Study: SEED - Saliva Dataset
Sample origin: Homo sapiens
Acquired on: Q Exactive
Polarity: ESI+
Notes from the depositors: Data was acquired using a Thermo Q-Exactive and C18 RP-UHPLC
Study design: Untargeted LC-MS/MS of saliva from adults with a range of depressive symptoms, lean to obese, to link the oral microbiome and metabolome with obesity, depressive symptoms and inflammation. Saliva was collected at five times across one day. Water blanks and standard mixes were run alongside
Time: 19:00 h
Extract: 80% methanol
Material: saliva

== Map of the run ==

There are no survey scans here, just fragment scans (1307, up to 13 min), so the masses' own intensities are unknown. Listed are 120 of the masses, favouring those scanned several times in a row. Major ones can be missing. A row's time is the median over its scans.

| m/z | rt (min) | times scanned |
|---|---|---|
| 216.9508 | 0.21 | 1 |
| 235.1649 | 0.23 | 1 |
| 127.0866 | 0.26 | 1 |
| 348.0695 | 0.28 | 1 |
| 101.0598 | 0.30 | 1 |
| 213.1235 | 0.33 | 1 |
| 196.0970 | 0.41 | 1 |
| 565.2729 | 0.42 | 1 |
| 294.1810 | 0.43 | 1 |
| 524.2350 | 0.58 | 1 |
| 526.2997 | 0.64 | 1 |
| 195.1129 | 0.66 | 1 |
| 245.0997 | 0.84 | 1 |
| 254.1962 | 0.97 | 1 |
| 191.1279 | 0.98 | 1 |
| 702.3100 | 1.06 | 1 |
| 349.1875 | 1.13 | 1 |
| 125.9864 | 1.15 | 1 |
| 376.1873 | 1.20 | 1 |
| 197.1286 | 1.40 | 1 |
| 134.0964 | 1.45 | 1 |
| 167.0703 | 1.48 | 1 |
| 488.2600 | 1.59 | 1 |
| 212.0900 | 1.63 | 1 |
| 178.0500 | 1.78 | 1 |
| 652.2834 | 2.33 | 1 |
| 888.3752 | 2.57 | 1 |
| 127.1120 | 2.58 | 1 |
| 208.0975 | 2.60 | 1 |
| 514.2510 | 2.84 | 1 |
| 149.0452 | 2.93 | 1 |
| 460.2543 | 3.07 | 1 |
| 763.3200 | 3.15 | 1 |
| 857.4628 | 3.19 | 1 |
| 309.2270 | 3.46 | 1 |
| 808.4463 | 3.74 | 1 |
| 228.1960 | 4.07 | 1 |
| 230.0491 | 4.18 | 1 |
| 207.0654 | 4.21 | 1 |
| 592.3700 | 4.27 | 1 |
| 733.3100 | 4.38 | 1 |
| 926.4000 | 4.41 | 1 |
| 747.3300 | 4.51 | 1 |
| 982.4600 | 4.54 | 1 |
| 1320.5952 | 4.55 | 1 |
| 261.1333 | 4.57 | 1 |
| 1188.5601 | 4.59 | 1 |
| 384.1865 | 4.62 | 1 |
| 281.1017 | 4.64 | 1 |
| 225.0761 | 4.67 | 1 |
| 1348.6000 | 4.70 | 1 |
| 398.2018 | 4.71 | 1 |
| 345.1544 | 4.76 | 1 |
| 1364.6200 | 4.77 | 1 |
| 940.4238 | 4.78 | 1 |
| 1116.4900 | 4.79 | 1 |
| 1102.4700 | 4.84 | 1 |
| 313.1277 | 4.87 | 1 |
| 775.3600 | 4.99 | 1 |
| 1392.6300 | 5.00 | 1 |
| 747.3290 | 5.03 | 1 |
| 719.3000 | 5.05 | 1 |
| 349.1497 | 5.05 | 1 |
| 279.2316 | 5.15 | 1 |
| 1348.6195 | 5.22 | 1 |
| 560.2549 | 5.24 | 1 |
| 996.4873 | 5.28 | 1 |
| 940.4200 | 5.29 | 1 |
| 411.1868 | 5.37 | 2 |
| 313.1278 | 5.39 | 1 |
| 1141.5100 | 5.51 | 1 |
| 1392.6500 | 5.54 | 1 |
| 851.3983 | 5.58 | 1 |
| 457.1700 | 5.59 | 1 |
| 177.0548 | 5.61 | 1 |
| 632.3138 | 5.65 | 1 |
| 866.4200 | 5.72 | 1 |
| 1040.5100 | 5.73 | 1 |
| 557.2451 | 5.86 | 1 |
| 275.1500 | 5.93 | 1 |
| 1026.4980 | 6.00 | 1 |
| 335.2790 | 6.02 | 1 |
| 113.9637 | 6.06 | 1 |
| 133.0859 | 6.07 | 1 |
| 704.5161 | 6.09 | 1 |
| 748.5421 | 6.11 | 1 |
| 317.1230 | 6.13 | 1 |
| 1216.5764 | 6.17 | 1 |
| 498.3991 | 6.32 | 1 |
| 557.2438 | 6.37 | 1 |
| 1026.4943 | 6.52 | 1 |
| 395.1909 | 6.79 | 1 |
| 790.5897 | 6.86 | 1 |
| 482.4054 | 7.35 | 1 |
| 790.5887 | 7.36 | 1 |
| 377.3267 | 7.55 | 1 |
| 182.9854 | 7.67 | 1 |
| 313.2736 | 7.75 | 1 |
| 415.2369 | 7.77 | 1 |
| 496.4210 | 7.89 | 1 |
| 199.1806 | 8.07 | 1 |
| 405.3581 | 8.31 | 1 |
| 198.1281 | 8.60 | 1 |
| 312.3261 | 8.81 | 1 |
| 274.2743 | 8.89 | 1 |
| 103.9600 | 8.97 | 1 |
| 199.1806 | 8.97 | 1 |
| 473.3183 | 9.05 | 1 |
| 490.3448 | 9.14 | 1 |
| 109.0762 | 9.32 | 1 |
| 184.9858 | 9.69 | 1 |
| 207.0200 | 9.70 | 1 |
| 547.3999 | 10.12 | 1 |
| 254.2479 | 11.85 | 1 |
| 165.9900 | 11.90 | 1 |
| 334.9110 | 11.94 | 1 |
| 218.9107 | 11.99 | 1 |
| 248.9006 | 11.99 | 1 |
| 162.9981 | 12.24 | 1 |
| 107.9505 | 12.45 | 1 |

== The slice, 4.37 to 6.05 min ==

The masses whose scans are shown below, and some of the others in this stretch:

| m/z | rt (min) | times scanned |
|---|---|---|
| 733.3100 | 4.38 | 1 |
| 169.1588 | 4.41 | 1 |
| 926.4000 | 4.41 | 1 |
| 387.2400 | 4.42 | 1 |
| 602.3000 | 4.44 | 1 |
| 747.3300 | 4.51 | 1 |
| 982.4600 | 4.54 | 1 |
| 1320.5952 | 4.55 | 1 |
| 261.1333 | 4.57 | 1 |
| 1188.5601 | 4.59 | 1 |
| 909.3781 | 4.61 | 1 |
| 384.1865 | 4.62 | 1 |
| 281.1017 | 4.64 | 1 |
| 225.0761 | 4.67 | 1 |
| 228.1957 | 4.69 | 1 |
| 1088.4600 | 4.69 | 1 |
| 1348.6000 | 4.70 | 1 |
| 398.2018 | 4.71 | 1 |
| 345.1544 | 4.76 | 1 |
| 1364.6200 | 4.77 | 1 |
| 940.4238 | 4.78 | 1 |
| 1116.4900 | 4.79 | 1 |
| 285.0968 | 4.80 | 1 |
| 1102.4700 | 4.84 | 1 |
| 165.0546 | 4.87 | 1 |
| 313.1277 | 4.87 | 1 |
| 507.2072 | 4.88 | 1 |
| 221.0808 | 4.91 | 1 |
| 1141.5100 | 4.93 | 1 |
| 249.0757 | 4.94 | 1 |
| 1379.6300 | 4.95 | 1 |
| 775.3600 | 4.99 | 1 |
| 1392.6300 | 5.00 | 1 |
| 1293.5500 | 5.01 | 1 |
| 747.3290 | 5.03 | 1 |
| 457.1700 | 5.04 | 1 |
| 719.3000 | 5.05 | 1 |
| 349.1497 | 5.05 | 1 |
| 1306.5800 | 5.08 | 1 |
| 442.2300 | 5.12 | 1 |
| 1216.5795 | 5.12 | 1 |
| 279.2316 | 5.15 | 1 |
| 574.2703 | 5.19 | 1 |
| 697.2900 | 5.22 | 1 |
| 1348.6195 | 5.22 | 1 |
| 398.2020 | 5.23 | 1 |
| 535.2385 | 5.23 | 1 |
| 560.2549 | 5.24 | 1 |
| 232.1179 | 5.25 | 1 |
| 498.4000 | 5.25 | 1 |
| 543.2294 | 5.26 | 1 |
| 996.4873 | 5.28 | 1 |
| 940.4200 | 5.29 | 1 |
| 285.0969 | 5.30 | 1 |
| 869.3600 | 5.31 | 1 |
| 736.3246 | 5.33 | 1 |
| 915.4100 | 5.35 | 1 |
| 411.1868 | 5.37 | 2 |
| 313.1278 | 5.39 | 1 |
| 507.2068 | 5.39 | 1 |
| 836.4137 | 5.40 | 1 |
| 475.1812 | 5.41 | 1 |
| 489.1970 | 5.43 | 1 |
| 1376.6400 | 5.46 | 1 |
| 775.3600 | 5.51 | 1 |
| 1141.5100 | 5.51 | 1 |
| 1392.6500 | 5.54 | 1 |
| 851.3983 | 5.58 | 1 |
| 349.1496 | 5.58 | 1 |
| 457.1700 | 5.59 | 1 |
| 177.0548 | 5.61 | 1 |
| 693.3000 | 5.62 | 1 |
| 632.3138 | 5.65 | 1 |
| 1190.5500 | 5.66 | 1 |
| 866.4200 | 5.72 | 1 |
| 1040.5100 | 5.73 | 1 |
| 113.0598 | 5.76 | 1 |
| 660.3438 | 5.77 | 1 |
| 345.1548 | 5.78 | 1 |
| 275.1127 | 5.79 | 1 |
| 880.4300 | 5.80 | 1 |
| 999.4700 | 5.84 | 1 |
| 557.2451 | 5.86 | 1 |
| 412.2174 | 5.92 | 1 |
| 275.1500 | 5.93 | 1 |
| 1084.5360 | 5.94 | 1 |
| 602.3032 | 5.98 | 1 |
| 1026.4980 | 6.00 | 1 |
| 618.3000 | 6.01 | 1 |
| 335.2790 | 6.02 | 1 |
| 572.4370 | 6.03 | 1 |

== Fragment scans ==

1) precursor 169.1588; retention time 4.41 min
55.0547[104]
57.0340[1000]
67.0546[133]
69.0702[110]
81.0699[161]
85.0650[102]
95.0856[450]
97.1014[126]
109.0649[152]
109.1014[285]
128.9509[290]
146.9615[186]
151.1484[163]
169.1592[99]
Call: Ion C11H21O+, likely [M+H]+ of C11H20O; structure open.
Peaks:
- 55.0547 = C4H7+ (loss of C7H14O)
- 57.0340 = C3H5O+ (loss of C8H16)
- 67.0546 = C5H7+ (loss of C6H14O)
- 69.0702 = C5H9+ (loss of C6H12O)
- 81.0699 = C6H9+ (loss of C5H12O)
- 85.0650 = C5H9O+ (loss of C6H12)
- 95.0856 = C7H11+ (loss of C4H10O)
- 97.1014 = C7H13+ (loss of C4H8O)
- 109.1014 = C8H13+ (loss of C3H8O)
- 151.1484 = C11H19+ (loss of H2O)
- 169.1592 = C11H21O+ precursor

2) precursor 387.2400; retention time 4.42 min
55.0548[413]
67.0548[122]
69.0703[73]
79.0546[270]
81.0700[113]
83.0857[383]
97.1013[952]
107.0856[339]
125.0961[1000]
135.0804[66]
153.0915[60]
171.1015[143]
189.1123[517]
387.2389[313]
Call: The ion is C20H35O7+.
Peaks:
- 55.0548 = C4H7+
- 67.0548 = C5H7+
- 69.0703 = C5H9+
- 79.0546 = C6H7+
- 81.0700 = C6H9+
- 83.0857 = C6H11+
- 97.1013 = C7H13+
- 107.0856 = C8H11+
- 125.0961 = C8H13O+
- 135.0804 = C9H11O+
- 153.0915 = C9H13O2+
- 171.1015 = C9H15O3+
- 189.1123 = C9H17O4+ (loss of C11H18O3)
- 387.2389 = C20H35O7+ precursor

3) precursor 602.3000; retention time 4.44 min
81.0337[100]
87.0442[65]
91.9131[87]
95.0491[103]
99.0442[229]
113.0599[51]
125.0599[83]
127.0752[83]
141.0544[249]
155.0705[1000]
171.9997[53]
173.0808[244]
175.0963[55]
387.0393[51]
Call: Ion C25H48NO15+, likely [M+NH4]+ of C25H44O15; structure open.
Peaks:
- 81.0337 = C5H5O+
- 87.0442 = C4H7O2+
- 95.0491 = C6H7O+
- 99.0442 = C5H7O2+
- 113.0599 = C6H9O2+
- 125.0599 = C7H9O2+
- 127.0752 = C7H11O2+
- 141.0544 = C7H9O3+
- 155.0705 = C8H11O3+
- 173.0808 = C8H13O4+
- 175.0963 = C8H15O4+

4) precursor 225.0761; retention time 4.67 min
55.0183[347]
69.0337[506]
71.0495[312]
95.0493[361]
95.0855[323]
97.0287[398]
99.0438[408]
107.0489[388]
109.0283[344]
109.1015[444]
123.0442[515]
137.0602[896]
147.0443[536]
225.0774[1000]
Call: Ion formula probably C11H13O5+.
Peaks:
- 55.0183 = C3H3O+ (loss of C8H10O4)
- 69.0337 = C4H5O+ (loss of C7H8O4)
- 71.0495 = C4H7O+ (loss of C7H6O4)
- 95.0493 = C6H7O+ (loss of C5H6O4)
- 95.0855 = C7H11+ (loss of C4H2O5)
- 97.0287 = C5H5O2+ (loss of C6H8O3)
- 99.0438 = C5H7O2+ (loss of C6H6O3)
- 107.0489 = C7H7O+ (loss of C4H6O4)
- 109.0283 = C6H5O2+ (loss of C5H8O3)
- 109.1015 = C8H13+ (loss of C3O5)
- 123.0442 = C7H7O2+ (loss of C4H6O3)
- 137.0602 = C8H9O2+ (loss of C3H4O3)
- 147.0443 = C9H7O2+ (loss of C2H6O3)
- 225.0774 = C11H13O5+ precursor
Structure candidates for C11H12O5 [M+H]+, most likely first:
- Garjasmin, COC(=O)C1=COC2OCC3(O)C=CC1C23, p=6%
- CC=C1C(=O)OC2CC1C(C(=O)OC)=CO2, p=4%
- other, p=90%

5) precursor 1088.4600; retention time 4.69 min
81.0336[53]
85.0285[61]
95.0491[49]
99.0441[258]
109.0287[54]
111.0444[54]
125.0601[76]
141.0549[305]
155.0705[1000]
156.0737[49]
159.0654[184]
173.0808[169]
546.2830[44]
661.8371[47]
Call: Low-mass fragments fit 155.0705 C8H11O3+, 141.0549 C7H9O3+, 125.0601 C7H9O2+, 111.0444 C6H7O2+, 109.0287 C6H5O2+, 99.0441 C5H7O2+, 85.0285 C4H5O2+, 81.0336 C5H5O+.

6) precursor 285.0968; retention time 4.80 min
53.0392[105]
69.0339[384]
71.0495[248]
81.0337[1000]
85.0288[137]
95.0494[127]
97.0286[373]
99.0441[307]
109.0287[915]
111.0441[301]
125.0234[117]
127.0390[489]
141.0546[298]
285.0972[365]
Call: Ion formula probably C13H17O7+.
Peaks:
- 53.0392 = C4H5+
- 69.0339 = C4H5O+
- 71.0495 = C4H7O+
- 81.0337 = C5H5O+
- 85.0288 = C4H5O2+
- 95.0494 = C6H7O+ (loss of C7H10O6)
- 97.0286 = C5H5O2+ (loss of C8H12O5)
- 99.0441 = C5H7O2+ (loss of C8H10O5)
- 109.0287 = C6H5O2+ (loss of C7H12O5)
- 111.0441 = C6H7O2+ (loss of C7H10O5)
- 125.0234 = C6H5O3+ (loss of C7H12O4)
- 127.0390 = C6H7O3+ (loss of C7H10O4)
- 141.0546 = C7H9O3+ (loss of C6H8O4)
- 285.0972 = C13H17O7+ precursor

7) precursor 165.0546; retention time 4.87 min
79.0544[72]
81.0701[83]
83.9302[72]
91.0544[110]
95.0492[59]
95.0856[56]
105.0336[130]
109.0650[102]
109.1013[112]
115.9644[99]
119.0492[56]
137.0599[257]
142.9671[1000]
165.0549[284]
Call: The ion is C9H9O3+. Some main peaks are unassigned, so the spectrum may be mixed.

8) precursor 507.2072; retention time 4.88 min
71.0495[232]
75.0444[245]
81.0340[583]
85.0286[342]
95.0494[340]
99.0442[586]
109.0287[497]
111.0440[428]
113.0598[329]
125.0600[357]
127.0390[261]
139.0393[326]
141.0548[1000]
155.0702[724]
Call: The ion is C22H35O13+.
Peaks:
- 71.0495 = C4H7O+
- 75.0444 = C3H7O2+
- 81.0340 = C5H5O+
- 85.0286 = C4H5O2+
- 95.0494 = C6H7O+
- 99.0442 = C5H7O2+
- 109.0287 = C6H5O2+
- 111.0440 = C6H7O2+
- 113.0598 = C6H9O2+
- 125.0600 = C7H9O2+
- 127.0390 = C6H7O3+
- 139.0393 = C7H7O3+
- 141.0548 = C7H9O3+
- 155.0702 = C8H11O3+

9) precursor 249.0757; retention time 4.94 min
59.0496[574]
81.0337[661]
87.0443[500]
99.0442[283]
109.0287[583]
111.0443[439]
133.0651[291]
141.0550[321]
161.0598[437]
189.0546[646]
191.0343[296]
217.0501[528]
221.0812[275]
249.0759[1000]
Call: The ion is C13H13O5+.
Peaks:
- 59.0496 = C3H7O+ (loss of C10H6O4)
- 81.0337 = C5H5O+ (loss of C8H8O4)
- 87.0443 = C4H7O2+ (loss of C9H6O3)
- 99.0442 = C5H7O2+ (loss of C8H6O3)
- 109.0287 = C6H5O2+ (loss of C7H8O3)
- 111.0443 = C6H7O2+ (loss of C7H6O3)
- 133.0651 = C9H9O+ (loss of C4H4O4)
- 141.0550 = C7H9O3+ (loss of C6H4O2)
- 161.0598 = C10H9O2+ (loss of C3H4O3)
- 189.0546 = C11H9O3+ (loss of C2H4O2)
- 191.0343 = C10H7O4+ (loss of C3H6O)
- 217.0501 = C12H9O4+ (loss of CH4O)
- 221.0812 = C12H13O4+ (loss of CO)
- 249.0759 = C13H13O5+ precursor

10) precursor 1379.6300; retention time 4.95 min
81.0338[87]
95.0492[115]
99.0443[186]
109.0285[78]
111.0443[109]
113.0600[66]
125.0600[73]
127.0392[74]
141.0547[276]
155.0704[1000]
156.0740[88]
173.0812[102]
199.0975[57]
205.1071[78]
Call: Low-mass fragments fit 155.0704 C8H11O3+, 141.0547 C7H9O3+, 127.0392 C6H7O3+, 125.0600 C7H9O2+, 113.0600 C6H9O2+, 111.0443 C6H7O2+, 109.0285 C6H5O2+, 99.0443 C5H7O2+, 95.0492 C6H7O+, 81.0338 C5H5O+.

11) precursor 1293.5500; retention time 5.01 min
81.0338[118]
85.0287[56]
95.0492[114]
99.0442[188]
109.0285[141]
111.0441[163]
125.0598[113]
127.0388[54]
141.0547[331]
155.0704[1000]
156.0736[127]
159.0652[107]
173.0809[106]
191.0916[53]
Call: Low-mass fragments fit 155.0704 C8H11O3+, 125.0598 C7H9O2+, 111.0441 C6H7O2+, 109.0285 C6H5O2+, 99.0442 C5H7O2+, 95.0492 C6H7O+, 85.0287 C4H5O2+, 81.0338 C5H5O+.

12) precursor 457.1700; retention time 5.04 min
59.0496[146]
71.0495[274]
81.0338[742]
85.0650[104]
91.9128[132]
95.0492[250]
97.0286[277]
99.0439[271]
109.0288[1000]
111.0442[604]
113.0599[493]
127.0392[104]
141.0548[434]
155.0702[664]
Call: Ion formula probably C21H29O11+.
Peaks:
- 59.0496 = C3H7O+
- 71.0495 = C4H7O+
- 81.0338 = C5H5O+
- 85.0650 = C5H9O+
- 95.0492 = C6H7O+
- 97.0286 = C5H5O2+
- 99.0439 = C5H7O2+
- 109.0288 = C6H5O2+
- 111.0442 = C6H7O2+
- 113.0599 = C6H9O2+
- 127.0392 = C6H7O3+
- 141.0548 = C7H9O3+
- 155.0702 = C8H11O3+

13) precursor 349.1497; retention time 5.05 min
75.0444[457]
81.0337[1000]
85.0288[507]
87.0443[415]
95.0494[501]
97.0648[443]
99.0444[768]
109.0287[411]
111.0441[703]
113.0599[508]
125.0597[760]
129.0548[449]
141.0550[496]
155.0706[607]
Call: The ion is C15H25O9+.
Peaks:
- 75.0444 = C3H7O2+
- 81.0337 = C5H5O+
- 85.0288 = C4H5O2+
- 87.0443 = C4H7O2+
- 95.0494 = C6H7O+
- 97.0648 = C6H9O+
- 99.0444 = C5H7O2+
- 109.0287 = C6H5O2+
- 111.0441 = C6H7O2+
- 113.0599 = C6H9O2+
- 125.0597 = C7H9O2+
- 129.0548 = C6H9O3+
- 141.0550 = C7H9O3+
- 155.0706 = C8H11O3+ (loss of C7H14O6)

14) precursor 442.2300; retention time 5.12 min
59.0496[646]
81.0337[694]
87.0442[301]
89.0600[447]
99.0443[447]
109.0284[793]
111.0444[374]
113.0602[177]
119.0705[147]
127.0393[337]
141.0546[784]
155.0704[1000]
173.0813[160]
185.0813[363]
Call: Low-mass fragments fit 155.0704 C8H11O3+, 127.0393 C6H7O3+, 119.0705 C5H11O3+, 113.0602 C6H9O2+, 111.0444 C6H7O2+, 99.0443 C5H7O2+, 89.0600 C4H9O2+, 87.0442 C4H7O2+, 81.0337 C5H5O+, 59.0496 C3H7O+. Possible markers: 89.0600 (polyethylene glycol unit).

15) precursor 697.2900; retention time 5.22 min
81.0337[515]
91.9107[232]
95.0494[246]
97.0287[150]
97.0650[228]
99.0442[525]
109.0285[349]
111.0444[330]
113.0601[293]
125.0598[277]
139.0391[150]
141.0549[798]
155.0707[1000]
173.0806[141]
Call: Ion formula probably C30H49O18+.
Peaks:
- 81.0337 = C5H5O+
- 95.0494 = C6H7O+
- 97.0287 = C5H5O2+
- 97.0650 = C6H9O+
- 99.0442 = C5H7O2+
- 109.0285 = C6H5O2+
- 111.0444 = C6H7O2+
- 113.0601 = C6H9O2+
- 125.0598 = C7H9O2+
- 139.0391 = C7H7O3+
- 141.0549 = C7H9O3+
- 155.0707 = C8H11O3+
- 173.0806 = C8H13O4+

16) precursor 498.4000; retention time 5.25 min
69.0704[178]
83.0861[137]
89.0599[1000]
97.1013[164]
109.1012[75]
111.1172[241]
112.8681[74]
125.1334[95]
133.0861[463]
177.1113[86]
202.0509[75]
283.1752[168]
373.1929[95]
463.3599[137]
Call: Ion C25H56NO8+, likely [M+NH4]+ of C25H52O8; structure open.
Peaks:
- 69.0704 = C5H9+
- 83.0861 = C6H11+
- 89.0599 = C4H9O2+
- 97.1013 = C7H13+
- 109.1012 = C8H13+
- 111.1172 = C8H15+
- 125.1334 = C9H17+
- 133.0861 = C6H13O3+
- 283.1752 = C12H27O7+
Structure candidates for C25H52O8 [M+NH4]+, most likely first:
- CCCCCCCCCCCC(O)COCCOCCOCCOCCOCCOCCO (in silico), p=8%
- CCCCCCCCCCC(O)CCOCCOCCOCCOCCOCCOCCO (in silico), p=5%
- other, p=87%

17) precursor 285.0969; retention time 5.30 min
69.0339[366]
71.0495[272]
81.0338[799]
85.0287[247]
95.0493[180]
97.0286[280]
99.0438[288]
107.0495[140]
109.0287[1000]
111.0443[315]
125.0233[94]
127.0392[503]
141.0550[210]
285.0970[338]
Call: Ion formula probably C13H17O7+.
Peaks:
- 69.0339 = C4H5O+
- 71.0495 = C4H7O+
- 81.0338 = C5H5O+
- 85.0287 = C4H5O2+
- 95.0493 = C6H7O+ (loss of C7H10O6)
- 97.0286 = C5H5O2+ (loss of C8H12O5)
- 99.0438 = C5H7O2+ (loss of C8H10O5)
- 107.0495 = C7H7O+ (loss of C6H10O6)
- 109.0287 = C6H5O2+ (loss of C7H12O5)
- 111.0443 = C6H7O2+ (loss of C7H10O5)
- 125.0233 = C6H5O3+ (loss of C7H12O4)
- 127.0392 = C6H7O3+ (loss of C7H10O4)
- 141.0550 = C7H9O3+ (loss of C6H8O4)
- 285.0970 = C13H17O7+ precursor

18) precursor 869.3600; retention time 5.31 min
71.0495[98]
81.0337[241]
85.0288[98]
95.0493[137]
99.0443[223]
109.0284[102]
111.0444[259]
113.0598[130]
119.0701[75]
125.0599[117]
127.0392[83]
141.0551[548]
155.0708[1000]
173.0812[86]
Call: Low-mass fragments fit 155.0708 C8H11O3+, 141.0551 C7H9O3+, 127.0392 C6H7O3+, 125.0599 C7H9O2+, 119.0701 C5H11O3+, 113.0598 C6H9O2+, 111.0444 C6H7O2+, 99.0443 C5H7O2+, 95.0493 C6H7O+, 85.0288 C4H5O2+, 81.0337 C5H5O+, 71.0495 C4H7O+.

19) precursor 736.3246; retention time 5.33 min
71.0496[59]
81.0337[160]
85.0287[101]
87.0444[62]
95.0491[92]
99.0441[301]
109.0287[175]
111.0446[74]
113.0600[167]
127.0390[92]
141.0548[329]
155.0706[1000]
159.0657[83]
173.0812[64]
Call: Low-mass fragments fit 155.0706 C8H11O3+, 141.0548 C7H9O3+, 127.0390 C6H7O3+, 113.0600 C6H9O2+, 111.0446 C6H7O2+, 109.0287 C6H5O2+, 99.0441 C5H7O2+, 87.0444 C4H7O2+, 85.0287 C4H5O2+, 81.0337 C5H5O+, 71.0496 C4H7O+.

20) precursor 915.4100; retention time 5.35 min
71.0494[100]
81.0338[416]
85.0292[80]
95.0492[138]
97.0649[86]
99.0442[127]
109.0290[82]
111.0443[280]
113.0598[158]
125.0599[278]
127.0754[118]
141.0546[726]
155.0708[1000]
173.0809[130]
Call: Low-mass fragments fit 155.0708 C8H11O3+, 125.0599 C7H9O2+, 113.0598 C6H9O2+, 111.0443 C6H7O2+, 109.0290 C6H5O2+, 99.0442 C5H7O2+, 97.0649 C6H9O+, 95.0492 C6H7O+, 85.0292 C4H5O2+, 81.0338 C5H5O+, 71.0494 C4H7O+.

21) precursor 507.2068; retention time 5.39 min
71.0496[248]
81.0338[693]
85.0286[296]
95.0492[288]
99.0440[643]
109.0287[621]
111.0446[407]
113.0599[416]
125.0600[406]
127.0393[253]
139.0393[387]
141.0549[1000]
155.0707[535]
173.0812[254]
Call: The ion is C22H35O13+.
Peaks:
- 71.0496 = C4H7O+
- 81.0338 = C5H5O+
- 85.0286 = C4H5O2+
- 95.0492 = C6H7O+
- 99.0440 = C5H7O2+
- 109.0287 = C6H5O2+
- 111.0446 = C6H7O2+
- 113.0599 = C6H9O2+
- 125.0600 = C7H9O2+
- 127.0393 = C6H7O3+
- 139.0393 = C7H7O3+
- 141.0549 = C7H9O3+
- 155.0707 = C8H11O3+
- 173.0812 = C8H13O4+

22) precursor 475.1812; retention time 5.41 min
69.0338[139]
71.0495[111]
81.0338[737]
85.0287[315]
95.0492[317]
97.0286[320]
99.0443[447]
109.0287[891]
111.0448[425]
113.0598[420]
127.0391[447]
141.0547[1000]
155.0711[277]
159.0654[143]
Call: Ion formula probably C21H31O12+. Another ion of the same compound would help confirm this.
Peaks:
- 69.0338 = C4H5O+
- 71.0495 = C4H7O+
- 81.0338 = C5H5O+
- 85.0287 = C4H5O2+
- 95.0492 = C6H7O+
- 97.0286 = C5H5O2+
- 99.0443 = C5H7O2+
- 109.0287 = C6H5O2+
- 111.0448 = C6H7O2+
- 113.0598 = C6H9O2+
- 127.0391 = C6H7O3+
- 141.0547 = C7H9O3+
- 155.0711 = C8H11O3+
- 159.0654 = C7H11O4+

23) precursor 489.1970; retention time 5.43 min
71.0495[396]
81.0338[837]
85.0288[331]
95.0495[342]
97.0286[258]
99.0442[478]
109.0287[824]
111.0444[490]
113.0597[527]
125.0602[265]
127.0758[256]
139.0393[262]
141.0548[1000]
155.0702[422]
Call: Ion formula probably C22H33O12+.
Peaks:
- 71.0495 = C4H7O+
- 81.0338 = C5H5O+
- 85.0288 = C4H5O2+
- 95.0495 = C6H7O+
- 97.0286 = C5H5O2+
- 99.0442 = C5H7O2+
- 109.0287 = C6H5O2+
- 111.0444 = C6H7O2+
- 113.0597 = C6H9O2+
- 125.0602 = C7H9O2+
- 127.0758 = C7H11O2+
- 139.0393 = C7H7O3+
- 141.0548 = C7H9O3+
- 155.0702 = C8H11O3+

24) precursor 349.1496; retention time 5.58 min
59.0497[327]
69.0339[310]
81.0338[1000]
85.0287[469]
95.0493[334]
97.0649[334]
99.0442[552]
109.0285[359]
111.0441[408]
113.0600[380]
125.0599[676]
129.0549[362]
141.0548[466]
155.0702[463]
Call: The ion is C15H25O9+.
Peaks:
- 59.0497 = C3H7O+
- 69.0339 = C4H5O+
- 81.0338 = C5H5O+
- 85.0287 = C4H5O2+
- 95.0493 = C6H7O+
- 97.0649 = C6H9O+
- 99.0442 = C5H7O2+
- 109.0285 = C6H5O2+
- 111.0441 = C6H7O2+
- 113.0600 = C6H9O2+
- 125.0599 = C7H9O2+
- 129.0549 = C6H9O3+
- 141.0548 = C7H9O3+
- 155.0702 = C8H11O3+ (loss of C7H14O6)

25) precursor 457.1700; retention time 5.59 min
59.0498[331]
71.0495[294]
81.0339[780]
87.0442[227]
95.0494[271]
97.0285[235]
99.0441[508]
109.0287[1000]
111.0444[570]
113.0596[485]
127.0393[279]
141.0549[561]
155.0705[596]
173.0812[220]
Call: Ion formula probably C21H29O11+.
Peaks:
- 59.0498 = C3H7O+
- 71.0495 = C4H7O+
- 81.0339 = C5H5O+
- 87.0442 = C4H7O2+
- 95.0494 = C6H7O+
- 97.0285 = C5H5O2+
- 99.0441 = C5H7O2+
- 109.0287 = C6H5O2+
- 111.0444 = C6H7O2+
- 113.0596 = C6H9O2+
- 127.0393 = C6H7O3+
- 141.0549 = C7H9O3+
- 155.0705 = C8H11O3+
- 173.0812 = C8H13O4+

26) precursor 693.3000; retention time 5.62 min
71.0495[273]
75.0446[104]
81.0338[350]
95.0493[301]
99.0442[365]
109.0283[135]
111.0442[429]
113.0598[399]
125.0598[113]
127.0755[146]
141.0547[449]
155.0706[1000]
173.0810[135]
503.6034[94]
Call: Low-mass fragments fit 155.0706 C8H11O3+, 141.0547 C7H9O3+, 127.0755 C7H11O2+, 125.0598 C7H9O2+, 113.0598 C6H9O2+, 111.0442 C6H7O2+, 99.0442 C5H7O2+, 95.0493 C6H7O+, 81.0338 C5H5O+, 75.0446 C3H7O2+, 71.0495 C4H7O+. Formula candidates: C31H49O17+ 0.32.

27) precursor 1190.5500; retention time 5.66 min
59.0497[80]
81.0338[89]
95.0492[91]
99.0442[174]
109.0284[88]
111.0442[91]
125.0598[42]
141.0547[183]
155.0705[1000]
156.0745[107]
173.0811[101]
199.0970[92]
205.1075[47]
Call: Low-mass fragments fit 155.0705 C8H11O3+, 111.0442 C6H7O2+, 99.0442 C5H7O2+, 95.0492 C6H7O+, 81.0338 C5H5O+, 59.0497 C3H7O+.

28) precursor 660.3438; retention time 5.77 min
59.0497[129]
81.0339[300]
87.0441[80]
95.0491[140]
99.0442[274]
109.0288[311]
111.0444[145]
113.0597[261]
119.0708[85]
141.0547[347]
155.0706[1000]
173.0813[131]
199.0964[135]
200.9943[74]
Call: Ion formula probably C28H54NO16+.
Peaks:
- 59.0497 = C3H7O+
- 81.0339 = C5H5O+
- 87.0441 = C4H7O2+
- 95.0491 = C6H7O+
- 99.0442 = C5H7O2+
- 109.0288 = C6H5O2+
- 111.0444 = C6H7O2+
- 113.0597 = C6H9O2+
- 119.0708 = C5H11O3+
- 141.0547 = C7H9O3+
- 155.0706 = C8H11O3+
- 173.0813 = C8H13O4+
- 199.0964 = C10H15O4+

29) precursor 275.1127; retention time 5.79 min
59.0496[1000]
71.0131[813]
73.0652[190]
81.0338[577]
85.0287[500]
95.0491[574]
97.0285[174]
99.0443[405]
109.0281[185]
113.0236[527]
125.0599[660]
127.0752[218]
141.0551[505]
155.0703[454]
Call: Ion formula probably C12H19O7+.
Peaks:
- 59.0496 = C3H7O+
- 71.0131 = C3H3O2+
- 73.0652 = C4H9O+
- 81.0338 = C5H5O+ (loss of C7H14O6)
- 85.0287 = C4H5O2+ (loss of C8H14O5)
- 95.0491 = C6H7O+ (loss of C6H12O6)
- 97.0285 = C5H5O2+ (loss of C7H14O5)
- 99.0443 = C5H7O2+ (loss of C7H12O5)
- 109.0281 = C6H5O2+ (loss of C6H14O5)
- 113.0236 = C5H5O3+ (loss of C7H14O4)
- 125.0599 = C7H9O2+ (loss of C5H10O5)
- 127.0752 = C7H11O2+ (loss of C5H8O5)
- 141.0551 = C7H9O3+ (loss of C5H10O4)
- 155.0703 = C8H11O3+ (loss of C4H8O4)

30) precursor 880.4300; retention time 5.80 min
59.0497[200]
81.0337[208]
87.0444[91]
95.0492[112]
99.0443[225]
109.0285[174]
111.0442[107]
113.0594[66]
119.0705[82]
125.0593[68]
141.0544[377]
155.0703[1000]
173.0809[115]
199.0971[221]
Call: Low-mass fragments fit 119.0705 C5H11O3+, 111.0442 C6H7O2+, 109.0285 C6H5O2+, 99.0443 C5H7O2+, 95.0492 C6H7O+, 87.0444 C4H7O2+, 81.0337 C5H5O+, 59.0497 C3H7O+.

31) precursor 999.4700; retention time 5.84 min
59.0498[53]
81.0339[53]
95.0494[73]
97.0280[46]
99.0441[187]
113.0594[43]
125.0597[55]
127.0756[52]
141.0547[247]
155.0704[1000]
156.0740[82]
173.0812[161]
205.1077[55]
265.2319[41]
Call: Low-mass fragments fit 155.0704 C8H11O3+, 141.0547 C7H9O3+, 127.0756 C7H11O2+, 99.0441 C5H7O2+, 95.0494 C6H7O+, 81.0339 C5H5O+, 59.0498 C3H7O+.

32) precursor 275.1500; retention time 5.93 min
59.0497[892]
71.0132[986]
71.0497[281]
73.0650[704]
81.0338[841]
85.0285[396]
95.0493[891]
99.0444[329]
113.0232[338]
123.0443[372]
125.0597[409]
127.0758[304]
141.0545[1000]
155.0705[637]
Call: Low-mass fragments fit 155.0705 C8H11O3+, 127.0758 C7H11O2+, 113.0232 C5H5O3+, 99.0444 C5H7O2+, 95.0493 C6H7O+, 85.0285 C4H5O2+, 81.0338 C5H5O+, 73.0650 C4H9O+, 71.0497 C4H7O+, 71.0132 C3H3O2+, 59.0497 C3H7O+.

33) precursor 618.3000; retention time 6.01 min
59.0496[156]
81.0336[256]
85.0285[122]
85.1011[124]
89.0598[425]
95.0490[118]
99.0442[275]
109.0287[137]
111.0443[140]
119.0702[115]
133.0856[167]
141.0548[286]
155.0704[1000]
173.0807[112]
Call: Low-mass fragments fit 155.0704 C8H11O3+, 141.0548 C7H9O3+, 119.0702 C5H11O3+, 111.0443 C6H7O2+, 109.0287 C6H5O2+, 99.0442 C5H7O2+, 89.0598 C4H9O2+, 85.1011 C6H13+, 85.0285 C4H5O2+, 81.0336 C5H5O+, 59.0496 C3H7O+. Possible markers: 89.0598 (polyethylene glycol unit). Formula candidates: C25H48NO16+ 0.17.

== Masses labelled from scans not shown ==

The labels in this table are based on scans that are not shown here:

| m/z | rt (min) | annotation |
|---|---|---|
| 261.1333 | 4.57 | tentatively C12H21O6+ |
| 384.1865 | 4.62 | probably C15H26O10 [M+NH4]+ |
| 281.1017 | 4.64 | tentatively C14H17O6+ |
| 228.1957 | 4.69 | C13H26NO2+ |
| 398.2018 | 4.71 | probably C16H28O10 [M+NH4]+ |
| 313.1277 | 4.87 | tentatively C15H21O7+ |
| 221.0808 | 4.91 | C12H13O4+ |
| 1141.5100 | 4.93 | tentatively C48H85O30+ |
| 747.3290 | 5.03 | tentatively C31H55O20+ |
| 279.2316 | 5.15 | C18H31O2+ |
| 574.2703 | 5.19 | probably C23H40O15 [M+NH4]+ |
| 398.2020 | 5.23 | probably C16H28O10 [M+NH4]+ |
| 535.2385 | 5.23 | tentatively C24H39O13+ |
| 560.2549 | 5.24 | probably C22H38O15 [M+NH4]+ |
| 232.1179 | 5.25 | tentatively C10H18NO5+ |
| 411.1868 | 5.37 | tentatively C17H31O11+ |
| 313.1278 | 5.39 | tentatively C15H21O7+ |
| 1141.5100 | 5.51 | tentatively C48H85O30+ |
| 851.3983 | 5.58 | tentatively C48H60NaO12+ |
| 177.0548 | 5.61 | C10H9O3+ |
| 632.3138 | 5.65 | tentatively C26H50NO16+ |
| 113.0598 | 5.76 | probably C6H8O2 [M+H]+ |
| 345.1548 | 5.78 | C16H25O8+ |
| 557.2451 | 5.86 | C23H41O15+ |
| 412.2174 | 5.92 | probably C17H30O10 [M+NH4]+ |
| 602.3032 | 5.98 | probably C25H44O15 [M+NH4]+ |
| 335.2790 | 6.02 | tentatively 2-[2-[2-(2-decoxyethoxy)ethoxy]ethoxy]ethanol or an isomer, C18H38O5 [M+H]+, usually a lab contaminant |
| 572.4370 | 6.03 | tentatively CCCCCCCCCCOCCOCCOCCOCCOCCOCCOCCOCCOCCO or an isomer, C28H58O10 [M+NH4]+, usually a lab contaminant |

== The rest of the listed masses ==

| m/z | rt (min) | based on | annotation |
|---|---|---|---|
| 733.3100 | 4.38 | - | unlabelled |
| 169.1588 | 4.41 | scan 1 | probably C11H20O [M+H]+ |
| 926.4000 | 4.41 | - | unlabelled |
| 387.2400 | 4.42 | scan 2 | C20H35O7+ |
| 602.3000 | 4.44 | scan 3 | probably C25H44O15 [M+NH4]+ |
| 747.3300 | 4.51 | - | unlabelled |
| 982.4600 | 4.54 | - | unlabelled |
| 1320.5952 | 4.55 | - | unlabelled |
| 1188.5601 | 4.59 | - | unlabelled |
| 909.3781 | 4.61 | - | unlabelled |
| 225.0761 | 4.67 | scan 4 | tentatively C11H13O5+ |
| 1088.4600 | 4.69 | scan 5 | unlabelled |
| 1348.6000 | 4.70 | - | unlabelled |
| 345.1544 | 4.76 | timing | probably [M+H-2H2O]+ of the molecule that gives 398.2018 (C16H28O10) |
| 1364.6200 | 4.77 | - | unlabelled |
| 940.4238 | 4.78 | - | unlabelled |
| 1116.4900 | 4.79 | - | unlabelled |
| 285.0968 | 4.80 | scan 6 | tentatively C13H17O7+ |
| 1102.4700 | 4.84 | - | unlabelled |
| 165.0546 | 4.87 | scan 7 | probably C9H9O3+ (the spectrum may be mixed) |
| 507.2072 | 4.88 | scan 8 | C22H35O13+ |
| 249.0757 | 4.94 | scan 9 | C13H13O5+ |
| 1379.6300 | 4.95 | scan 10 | unlabelled |
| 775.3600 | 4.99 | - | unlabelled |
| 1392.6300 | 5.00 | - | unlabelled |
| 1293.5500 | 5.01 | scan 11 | unlabelled |
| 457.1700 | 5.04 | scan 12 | tentatively C21H29O11+ |
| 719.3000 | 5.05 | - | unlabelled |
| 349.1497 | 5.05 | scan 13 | C15H25O9+ |
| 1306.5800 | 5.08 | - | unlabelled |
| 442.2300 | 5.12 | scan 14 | unlabelled |
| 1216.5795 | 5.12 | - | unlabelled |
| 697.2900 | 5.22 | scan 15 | tentatively C30H49O18+ |
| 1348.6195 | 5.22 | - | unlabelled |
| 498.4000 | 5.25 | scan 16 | probably C25H52O8 [M+NH4]+ |
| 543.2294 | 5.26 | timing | probably [M+H]+ of the molecule that gives 560.2549 (C22H38O15) |
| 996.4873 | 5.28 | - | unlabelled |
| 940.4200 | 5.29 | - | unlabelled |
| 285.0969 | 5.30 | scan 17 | tentatively C13H17O7+ |
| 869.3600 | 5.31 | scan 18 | unlabelled |
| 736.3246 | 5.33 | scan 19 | unlabelled |
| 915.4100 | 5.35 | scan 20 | unlabelled |
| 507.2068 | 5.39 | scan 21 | C22H35O13+ |
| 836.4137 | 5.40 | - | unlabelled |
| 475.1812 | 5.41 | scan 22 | tentatively C21H31O12+ |
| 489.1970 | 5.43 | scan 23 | tentatively C22H33O12+ |
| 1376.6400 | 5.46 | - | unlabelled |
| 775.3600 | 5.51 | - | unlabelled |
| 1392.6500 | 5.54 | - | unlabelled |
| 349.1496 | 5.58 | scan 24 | C15H25O9+ |
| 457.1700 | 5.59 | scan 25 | tentatively C21H29O11+ |
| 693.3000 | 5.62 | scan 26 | unlabelled |
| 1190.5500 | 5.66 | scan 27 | unlabelled |
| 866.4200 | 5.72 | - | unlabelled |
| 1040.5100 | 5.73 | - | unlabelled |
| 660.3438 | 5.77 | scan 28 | tentatively C28H54NO16+ |
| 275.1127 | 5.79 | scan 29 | tentatively C12H19O7+ |
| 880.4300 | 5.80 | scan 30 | unlabelled |
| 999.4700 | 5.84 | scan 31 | unlabelled |
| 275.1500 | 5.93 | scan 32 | unlabelled |
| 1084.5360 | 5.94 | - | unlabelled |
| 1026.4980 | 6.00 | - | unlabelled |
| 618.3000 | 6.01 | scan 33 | unlabelled |

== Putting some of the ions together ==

- At 4.71 min, 2 masses probably come from one molecule, C16H28O10: 398.2018 [M+NH4]+ and 345.1544 [M+H-2H2O]+.
- At 5.24 min, 2 masses probably come from one molecule, C22H38O15: 560.2549 [M+NH4]+ and 543.2294 [M+H]+.